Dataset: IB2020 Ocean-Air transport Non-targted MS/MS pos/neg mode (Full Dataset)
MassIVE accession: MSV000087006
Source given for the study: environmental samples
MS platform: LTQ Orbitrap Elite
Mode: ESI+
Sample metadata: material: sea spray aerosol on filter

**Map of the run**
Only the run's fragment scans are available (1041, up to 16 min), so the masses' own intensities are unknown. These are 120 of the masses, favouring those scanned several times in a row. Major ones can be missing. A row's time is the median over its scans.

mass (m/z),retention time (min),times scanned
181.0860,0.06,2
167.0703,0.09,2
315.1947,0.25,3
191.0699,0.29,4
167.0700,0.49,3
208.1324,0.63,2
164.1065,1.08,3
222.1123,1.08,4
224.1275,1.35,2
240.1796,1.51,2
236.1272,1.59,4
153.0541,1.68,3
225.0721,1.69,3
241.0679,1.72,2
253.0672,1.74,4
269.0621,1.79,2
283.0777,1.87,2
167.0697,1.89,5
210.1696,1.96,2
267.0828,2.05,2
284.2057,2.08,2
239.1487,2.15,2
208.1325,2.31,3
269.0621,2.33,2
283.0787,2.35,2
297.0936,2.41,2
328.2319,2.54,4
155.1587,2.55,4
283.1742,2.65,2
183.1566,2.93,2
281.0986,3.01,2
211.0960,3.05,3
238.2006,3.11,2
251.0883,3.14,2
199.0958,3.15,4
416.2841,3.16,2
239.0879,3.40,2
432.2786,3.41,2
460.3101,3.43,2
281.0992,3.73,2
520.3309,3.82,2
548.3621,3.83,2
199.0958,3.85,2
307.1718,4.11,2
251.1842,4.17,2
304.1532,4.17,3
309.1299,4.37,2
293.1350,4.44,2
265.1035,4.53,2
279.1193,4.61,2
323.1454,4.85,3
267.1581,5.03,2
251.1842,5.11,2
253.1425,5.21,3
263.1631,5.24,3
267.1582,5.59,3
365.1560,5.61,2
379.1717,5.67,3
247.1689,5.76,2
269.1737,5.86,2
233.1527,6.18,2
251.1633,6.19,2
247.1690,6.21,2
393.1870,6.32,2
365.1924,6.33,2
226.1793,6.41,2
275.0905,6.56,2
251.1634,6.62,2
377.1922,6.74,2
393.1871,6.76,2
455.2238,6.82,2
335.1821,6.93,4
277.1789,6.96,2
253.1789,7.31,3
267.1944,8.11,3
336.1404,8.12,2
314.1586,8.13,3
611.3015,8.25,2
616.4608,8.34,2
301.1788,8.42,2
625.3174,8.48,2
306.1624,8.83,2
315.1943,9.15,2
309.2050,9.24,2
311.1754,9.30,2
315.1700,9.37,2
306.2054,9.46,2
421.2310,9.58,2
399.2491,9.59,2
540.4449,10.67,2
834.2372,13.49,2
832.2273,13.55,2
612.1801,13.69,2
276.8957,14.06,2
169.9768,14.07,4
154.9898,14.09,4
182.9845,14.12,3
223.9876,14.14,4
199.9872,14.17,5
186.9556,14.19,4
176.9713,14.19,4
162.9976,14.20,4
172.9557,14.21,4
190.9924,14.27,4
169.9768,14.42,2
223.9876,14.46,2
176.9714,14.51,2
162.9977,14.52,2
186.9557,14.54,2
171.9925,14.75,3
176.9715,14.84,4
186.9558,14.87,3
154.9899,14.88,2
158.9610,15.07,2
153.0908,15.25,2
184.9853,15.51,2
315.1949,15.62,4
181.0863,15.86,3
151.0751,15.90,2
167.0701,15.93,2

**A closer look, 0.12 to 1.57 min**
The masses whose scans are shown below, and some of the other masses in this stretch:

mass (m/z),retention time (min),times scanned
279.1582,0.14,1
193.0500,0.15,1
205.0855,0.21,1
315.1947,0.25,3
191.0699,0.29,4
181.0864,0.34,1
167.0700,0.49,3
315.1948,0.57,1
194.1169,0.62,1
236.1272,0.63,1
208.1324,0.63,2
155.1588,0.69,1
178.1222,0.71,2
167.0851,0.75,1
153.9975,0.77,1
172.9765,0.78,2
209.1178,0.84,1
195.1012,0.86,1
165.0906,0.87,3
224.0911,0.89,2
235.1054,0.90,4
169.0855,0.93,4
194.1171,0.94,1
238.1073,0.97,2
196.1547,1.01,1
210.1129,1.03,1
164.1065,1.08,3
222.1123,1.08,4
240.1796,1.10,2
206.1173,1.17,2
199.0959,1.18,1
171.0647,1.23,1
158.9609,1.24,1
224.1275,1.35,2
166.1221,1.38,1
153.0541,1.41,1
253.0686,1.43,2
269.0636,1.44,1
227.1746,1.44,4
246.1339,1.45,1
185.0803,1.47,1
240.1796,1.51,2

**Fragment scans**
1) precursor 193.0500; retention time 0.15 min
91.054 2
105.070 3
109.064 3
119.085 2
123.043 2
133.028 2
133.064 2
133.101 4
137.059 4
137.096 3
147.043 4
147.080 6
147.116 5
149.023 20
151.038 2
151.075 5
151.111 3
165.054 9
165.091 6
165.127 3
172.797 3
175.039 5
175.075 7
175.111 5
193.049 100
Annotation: Mass differences fit H2O to 175.039, C2H4O2 to 133.028. Fragments with one fitting formula: 137.059 C8H9O2+, 123.043 C7H7O2+, 105.070 C8H9+, 91.054 C7H7+. Formula: undetermined. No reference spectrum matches.

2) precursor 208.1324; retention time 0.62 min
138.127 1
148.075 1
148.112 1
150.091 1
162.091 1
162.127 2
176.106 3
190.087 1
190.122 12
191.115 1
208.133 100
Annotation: Composition C12H18NO2+; not identified further. (p = 1.00).
Fragment ions: 208.133 C12H18NO2+ (precursor) | 190.122 C12H16NO+ loss of H2O | 176.106 C11H14NO+ loss of CH4O | 162.127 C11H16N+ loss of CH2O2 | 162.091 C10H12NO+ loss of C2H6O | 150.091 C9H12NO+ loss of C3H6O | 148.112 C10H14N+ loss of C2H4O2 | 148.075 C9H10NO+ loss of C3H8O | 138.127 C9H16N+ loss of C3H2O2

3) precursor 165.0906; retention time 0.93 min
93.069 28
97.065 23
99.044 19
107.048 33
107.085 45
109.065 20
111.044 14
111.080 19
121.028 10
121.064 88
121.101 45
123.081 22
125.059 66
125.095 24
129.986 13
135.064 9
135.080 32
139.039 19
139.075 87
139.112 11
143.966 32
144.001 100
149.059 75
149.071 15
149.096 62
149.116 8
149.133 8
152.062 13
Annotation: Composition C10H13O2+; not identified further. (p = 0.97).
Fragment ions: 149.059 C9H9O2+ loss of CH4 | 139.075 C8H11O2+ loss of C2H2 | 135.080 C9H11O+ loss of CH2O | 125.059 C7H9O2+ loss of C3H4 | 123.081 C8H11O+ loss of C2H2O | 121.101 C9H13+ loss of CO2 | 121.064 C8H9O+ loss of C2H4O | 121.028 C7H5O2+ loss of C3H8 | 111.080 C7H11O+ loss of C3H2O | 111.044 C6H7O2+ loss of C4H6 | 109.065 C7H9O+ loss of C3H4O | 107.085 C8H11+ loss of C2H2O2 | 107.048 C7H7O+ loss of C3H6O | 99.044 C5H7O2+ loss of C5H6 | 97.065 C6H9O+ loss of C4H4O | 93.069 C7H9+ loss of C3H4O2

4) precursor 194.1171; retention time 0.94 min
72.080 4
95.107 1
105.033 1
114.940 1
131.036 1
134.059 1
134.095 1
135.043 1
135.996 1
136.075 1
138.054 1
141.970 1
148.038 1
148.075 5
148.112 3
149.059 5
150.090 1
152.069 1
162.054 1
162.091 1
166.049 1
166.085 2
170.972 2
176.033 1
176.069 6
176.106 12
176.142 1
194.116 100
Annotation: Ion C11H16NO2+, likely [M+H]+ of C11H15NO2; structure open. (p = 0.77).
Fragment ions: 194.116 C11H16NO2+ (precursor) | 176.106 C11H14NO+ loss of H2O | 166.085 C9H12NO2+ loss of C2H4 | 162.091 C10H12NO+ loss of CH4O | 150.090 C9H12NO+ loss of C2H4O | 149.059 C9H9O2+ loss of C2H7N | 148.112 C10H14N+ loss of CH2O2 | 148.075 C9H10NO+ loss of C2H6O | 138.054 C7H8NO2+ loss of C4H8 | 136.075 C8H10NO+ loss of C3H6O | 135.043 C8H7O2+ loss of C3H9N | 134.095 C9H12N+ loss of C2H4O2 | 134.059 C8H8NO+ loss of C3H8O | 105.033 C7H5O+ loss of C4H11NO | 72.080 C4H10N+

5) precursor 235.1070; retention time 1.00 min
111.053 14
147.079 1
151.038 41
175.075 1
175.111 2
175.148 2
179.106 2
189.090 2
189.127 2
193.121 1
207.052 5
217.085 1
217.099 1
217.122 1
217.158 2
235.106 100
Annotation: Ion C12H15N2O3+, likely [M+H]+ of C12H14N2O3; structure open. A better scan would help confirm this. (p = 0.80).
Fragment ions: 235.106 C12H15N2O3+ (precursor) | 179.106 C11H15O2+ loss of CN2O | 151.038 C8H7O3+ loss of C4H8N2

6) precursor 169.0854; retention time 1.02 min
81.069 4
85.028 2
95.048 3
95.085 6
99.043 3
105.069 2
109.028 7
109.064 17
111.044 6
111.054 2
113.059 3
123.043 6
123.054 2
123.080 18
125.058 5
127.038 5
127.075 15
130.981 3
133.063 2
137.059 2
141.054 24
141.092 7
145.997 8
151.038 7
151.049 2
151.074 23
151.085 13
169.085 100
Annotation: Mass differences fit H2O to 151.074, C2H4 to 141.054, CH2O2 to 123.080, C2H4O2 to 109.064. Formula candidates: C9H13O3+ 0.91. Top candidate: [M+H]+ of C9H12O3. Under C9H13O3+: peaks explained: 151.074 C9H11O2+, 141.054 C7H9O3+, 137.059 C8H9O2+, 133.063 C9H9O+, 127.075 C7H11O2+, 127.038 C6H7O3+, 125.058 C7H9O2+, 123.080 C8H11O+, 123.043 C7H7O2+, 113.059 C6H9O2+, 111.044 C6H7O2+, 109.064 C7H9O+, 109.028 C6H5O2+, 105.069 C8H9+, 99.043 C5H7O2+, 95.085 C7H11+, 95.048 C6H7O+, 85.028 C4H5O2+, 81.069 C6H9+. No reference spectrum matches.

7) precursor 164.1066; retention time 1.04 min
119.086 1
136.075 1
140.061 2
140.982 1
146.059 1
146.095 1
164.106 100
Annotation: Ion C10H14NO+, likely [M+H]+ of C10H13NO; structure open.

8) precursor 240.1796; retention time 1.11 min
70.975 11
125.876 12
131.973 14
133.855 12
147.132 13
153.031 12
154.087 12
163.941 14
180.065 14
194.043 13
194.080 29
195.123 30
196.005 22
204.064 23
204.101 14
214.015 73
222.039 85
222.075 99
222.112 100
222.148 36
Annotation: Composition C10H26NO5+; not identified further. A better scan would help confirm this.

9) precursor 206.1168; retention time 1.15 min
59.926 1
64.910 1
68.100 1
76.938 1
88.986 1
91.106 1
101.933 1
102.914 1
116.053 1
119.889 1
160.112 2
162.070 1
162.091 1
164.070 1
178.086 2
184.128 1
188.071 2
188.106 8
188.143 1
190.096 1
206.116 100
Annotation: Composition C12H16NO2+; not identified further. (p = 0.96).
Fragment ions: 206.116 C12H16NO2+ (precursor) | 188.106 C12H14NO+ loss of H2O | 178.086 C10H12NO2+ loss of C2H4 | 164.070 C9H10NO2+ loss of C3H6 | 162.091 C10H12NO+ loss of C2H4O | 160.112 C11H14N+ loss of CH2O2

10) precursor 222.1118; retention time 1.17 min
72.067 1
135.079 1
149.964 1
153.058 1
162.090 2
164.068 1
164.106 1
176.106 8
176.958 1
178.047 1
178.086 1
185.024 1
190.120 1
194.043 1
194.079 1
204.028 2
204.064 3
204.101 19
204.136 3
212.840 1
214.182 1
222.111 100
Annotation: Ion C12H16NO3+, likely [M+H]+ of C12H15NO3; structure open. A better scan would help confirm this. (p = 0.86).
Fragment ions: 222.111 C12H16NO3+ (precursor) | 204.101 C12H14NO2+ loss of H2O | 194.079 C10H12NO3+ loss of C2H4 | 178.086 C10H12NO2+ loss of C2H4O | 176.106 C11H14NO+ loss of CH2O2 | 164.106 C10H14NO+ loss of C2H2O2 | 162.090 C10H12NO+ loss of C2H4O2

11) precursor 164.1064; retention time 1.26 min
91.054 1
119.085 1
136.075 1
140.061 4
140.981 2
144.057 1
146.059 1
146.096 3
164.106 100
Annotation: Ion C10H14NO+, likely [M+H]+ of C10H13NO; structure open.

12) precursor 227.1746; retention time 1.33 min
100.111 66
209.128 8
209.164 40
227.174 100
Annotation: Ion C12H23N2O2+, likely [M+H]+ of C12H22N2O2; structure open. A better scan would help confirm this. (p = 0.76).
Fragment ions: 227.174 C12H23N2O2+ (precursor) | 209.164 C12H21N2O+ loss of H2O | 100.111 C6H14N+

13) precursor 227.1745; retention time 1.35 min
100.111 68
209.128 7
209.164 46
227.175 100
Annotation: Ion C12H23N2O2+, likely [M+H]+ of C12H22N2O2; structure open. A better scan would help confirm this. (p = 0.79).
Fragment ions: 227.175 C12H23N2O2+ (precursor) | 209.164 C12H21N2O+ loss of H2O | 100.111 C6H14N+

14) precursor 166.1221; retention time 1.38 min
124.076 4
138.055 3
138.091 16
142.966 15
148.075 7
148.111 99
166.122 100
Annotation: Composition C10H16NO+; not identified further. (p = 1.00). Class: Benzene and substituted derivatives.
Fragment ions: 166.122 C10H16NO+ (precursor) | 148.111 C10H14N+ loss of H2O | 138.091 C8H12NO+ loss of C2H4 | 124.076 C7H10NO+ loss of C3H6

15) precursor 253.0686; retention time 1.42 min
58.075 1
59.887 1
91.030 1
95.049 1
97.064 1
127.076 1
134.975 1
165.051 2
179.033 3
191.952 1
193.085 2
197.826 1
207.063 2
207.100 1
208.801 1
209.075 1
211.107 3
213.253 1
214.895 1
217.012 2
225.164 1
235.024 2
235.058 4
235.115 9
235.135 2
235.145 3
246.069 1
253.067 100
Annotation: Mass differences fit H2O to 235.058, CH2O2 to 207.063. Fragments with one fitting formula: 97.064 C6H9O+, 95.049 C6H7O+. Formula: undetermined. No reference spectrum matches.

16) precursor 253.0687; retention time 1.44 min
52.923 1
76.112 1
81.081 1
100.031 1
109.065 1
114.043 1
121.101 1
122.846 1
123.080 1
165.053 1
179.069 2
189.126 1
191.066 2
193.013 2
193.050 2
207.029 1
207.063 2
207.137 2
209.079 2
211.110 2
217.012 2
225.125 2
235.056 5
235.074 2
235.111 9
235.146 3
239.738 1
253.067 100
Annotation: Mass differences fit CO2 to 209.079, CH2O2 to 207.063, C2H2O3 to 179.069. Fragments with one fitting formula: 123.080 C8H11O+, 109.065 C7H9O+. Formula: undetermined. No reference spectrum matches.

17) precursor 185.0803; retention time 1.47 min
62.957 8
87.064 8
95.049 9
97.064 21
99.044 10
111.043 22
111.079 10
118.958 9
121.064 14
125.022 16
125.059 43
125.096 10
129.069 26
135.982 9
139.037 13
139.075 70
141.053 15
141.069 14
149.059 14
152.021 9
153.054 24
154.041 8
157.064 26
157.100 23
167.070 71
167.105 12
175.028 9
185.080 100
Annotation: Ion C9H13O4+, likely [M+H]+ of C9H12O4; structure open. (p = 0.85).
Fragment ions: 185.080 C9H13O4+ (precursor) | 167.070 C9H11O3+ loss of H2O | 153.054 C8H9O3+ loss of CH4O | 149.059 C9H9O2+ loss of 2 H2O | 141.053 C7H9O3+ loss of C2H4O | 139.075 C8H11O2+ loss of CH2O2 | 125.059 C7H9O2+ loss of C2H4O2 | 125.022 C6H5O3+ loss of C3H8O | 121.064 C8H9O+ loss of CH2O2 + H2O | 111.079 C7H11O+ loss of C2H2O3 | 111.043 C6H7O2+ loss of C3H6O2 | 99.044 C5H7O2+ loss of C4H6O2 | 97.064 C6H9O+ loss of C3H4O3 | 95.049 C6H7O+ loss of C3H6O3

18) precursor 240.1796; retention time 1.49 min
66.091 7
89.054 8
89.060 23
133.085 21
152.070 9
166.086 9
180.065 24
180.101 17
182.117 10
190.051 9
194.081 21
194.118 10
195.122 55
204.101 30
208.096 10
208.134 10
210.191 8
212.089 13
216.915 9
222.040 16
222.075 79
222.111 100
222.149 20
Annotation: Composition C10H26NO5+; not identified further. A better scan would help confirm this.

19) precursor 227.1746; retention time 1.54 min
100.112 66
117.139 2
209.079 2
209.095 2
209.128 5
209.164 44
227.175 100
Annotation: Tentatively 1,8-diazacyclotetradecane-2,7-dione, O=C1CCCCC(=O)NCCCCCCN1 (C12H22N2O2, [M+H]+). (p = 0.63).
Fragment ions: 227.175 C12H23N2O2+ (precursor) | 209.164 C12H21N2O+ loss of H2O | 100.112 C6H14N+
Structure candidates for C12H22N2O2 [M+H]+, most likely first: 1,8-diazacyclotetradecane-2,7-dione, O=C1CCCCC(=O)NCCCCCCN1 0.63 | something else 0.37

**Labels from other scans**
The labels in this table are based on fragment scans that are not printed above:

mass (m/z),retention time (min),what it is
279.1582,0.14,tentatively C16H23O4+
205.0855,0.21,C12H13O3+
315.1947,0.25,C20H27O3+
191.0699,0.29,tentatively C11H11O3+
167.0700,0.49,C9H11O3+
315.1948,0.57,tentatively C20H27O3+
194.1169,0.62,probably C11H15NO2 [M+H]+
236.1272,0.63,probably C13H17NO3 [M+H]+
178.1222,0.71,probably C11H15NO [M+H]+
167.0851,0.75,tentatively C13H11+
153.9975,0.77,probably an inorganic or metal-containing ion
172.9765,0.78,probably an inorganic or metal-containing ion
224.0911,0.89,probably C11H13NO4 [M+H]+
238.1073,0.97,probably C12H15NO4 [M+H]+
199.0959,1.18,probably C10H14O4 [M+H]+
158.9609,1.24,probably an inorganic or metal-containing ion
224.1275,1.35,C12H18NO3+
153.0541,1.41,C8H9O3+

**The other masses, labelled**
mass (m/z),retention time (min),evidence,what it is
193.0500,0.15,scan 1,no label
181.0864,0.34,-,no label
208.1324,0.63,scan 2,C12H18NO2+
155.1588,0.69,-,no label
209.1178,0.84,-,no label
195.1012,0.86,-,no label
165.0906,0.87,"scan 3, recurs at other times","C10H13O2+ (perhaps background, or a peak's tail)"
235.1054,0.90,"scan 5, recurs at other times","probably C12H14N2O3 [M+H]+ (perhaps background, or a peak's tail)"
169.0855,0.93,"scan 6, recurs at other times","no label (perhaps background, or a peak's tail)"
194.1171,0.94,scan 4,probably C11H15NO2 [M+H]+
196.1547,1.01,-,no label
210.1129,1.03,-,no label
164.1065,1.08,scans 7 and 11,probably C10H13NO [M+H]+
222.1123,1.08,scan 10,probably C12H15NO3 [M+H]+
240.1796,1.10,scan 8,probably C10H26NO5+
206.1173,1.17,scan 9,C12H16NO2+
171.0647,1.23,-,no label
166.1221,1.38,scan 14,C10H16NO+
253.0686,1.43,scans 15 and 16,no label
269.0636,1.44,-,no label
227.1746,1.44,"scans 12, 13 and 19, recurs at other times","tentatively 1,8-diazacyclotetradecane-2,7-dione, C12H22N2O2 [M+H]+, usually a lab contaminant (perhaps background, or a peak's tail)"
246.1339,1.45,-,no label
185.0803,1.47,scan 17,probably C9H12O4 [M+H]+
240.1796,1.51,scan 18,probably C10H26NO5+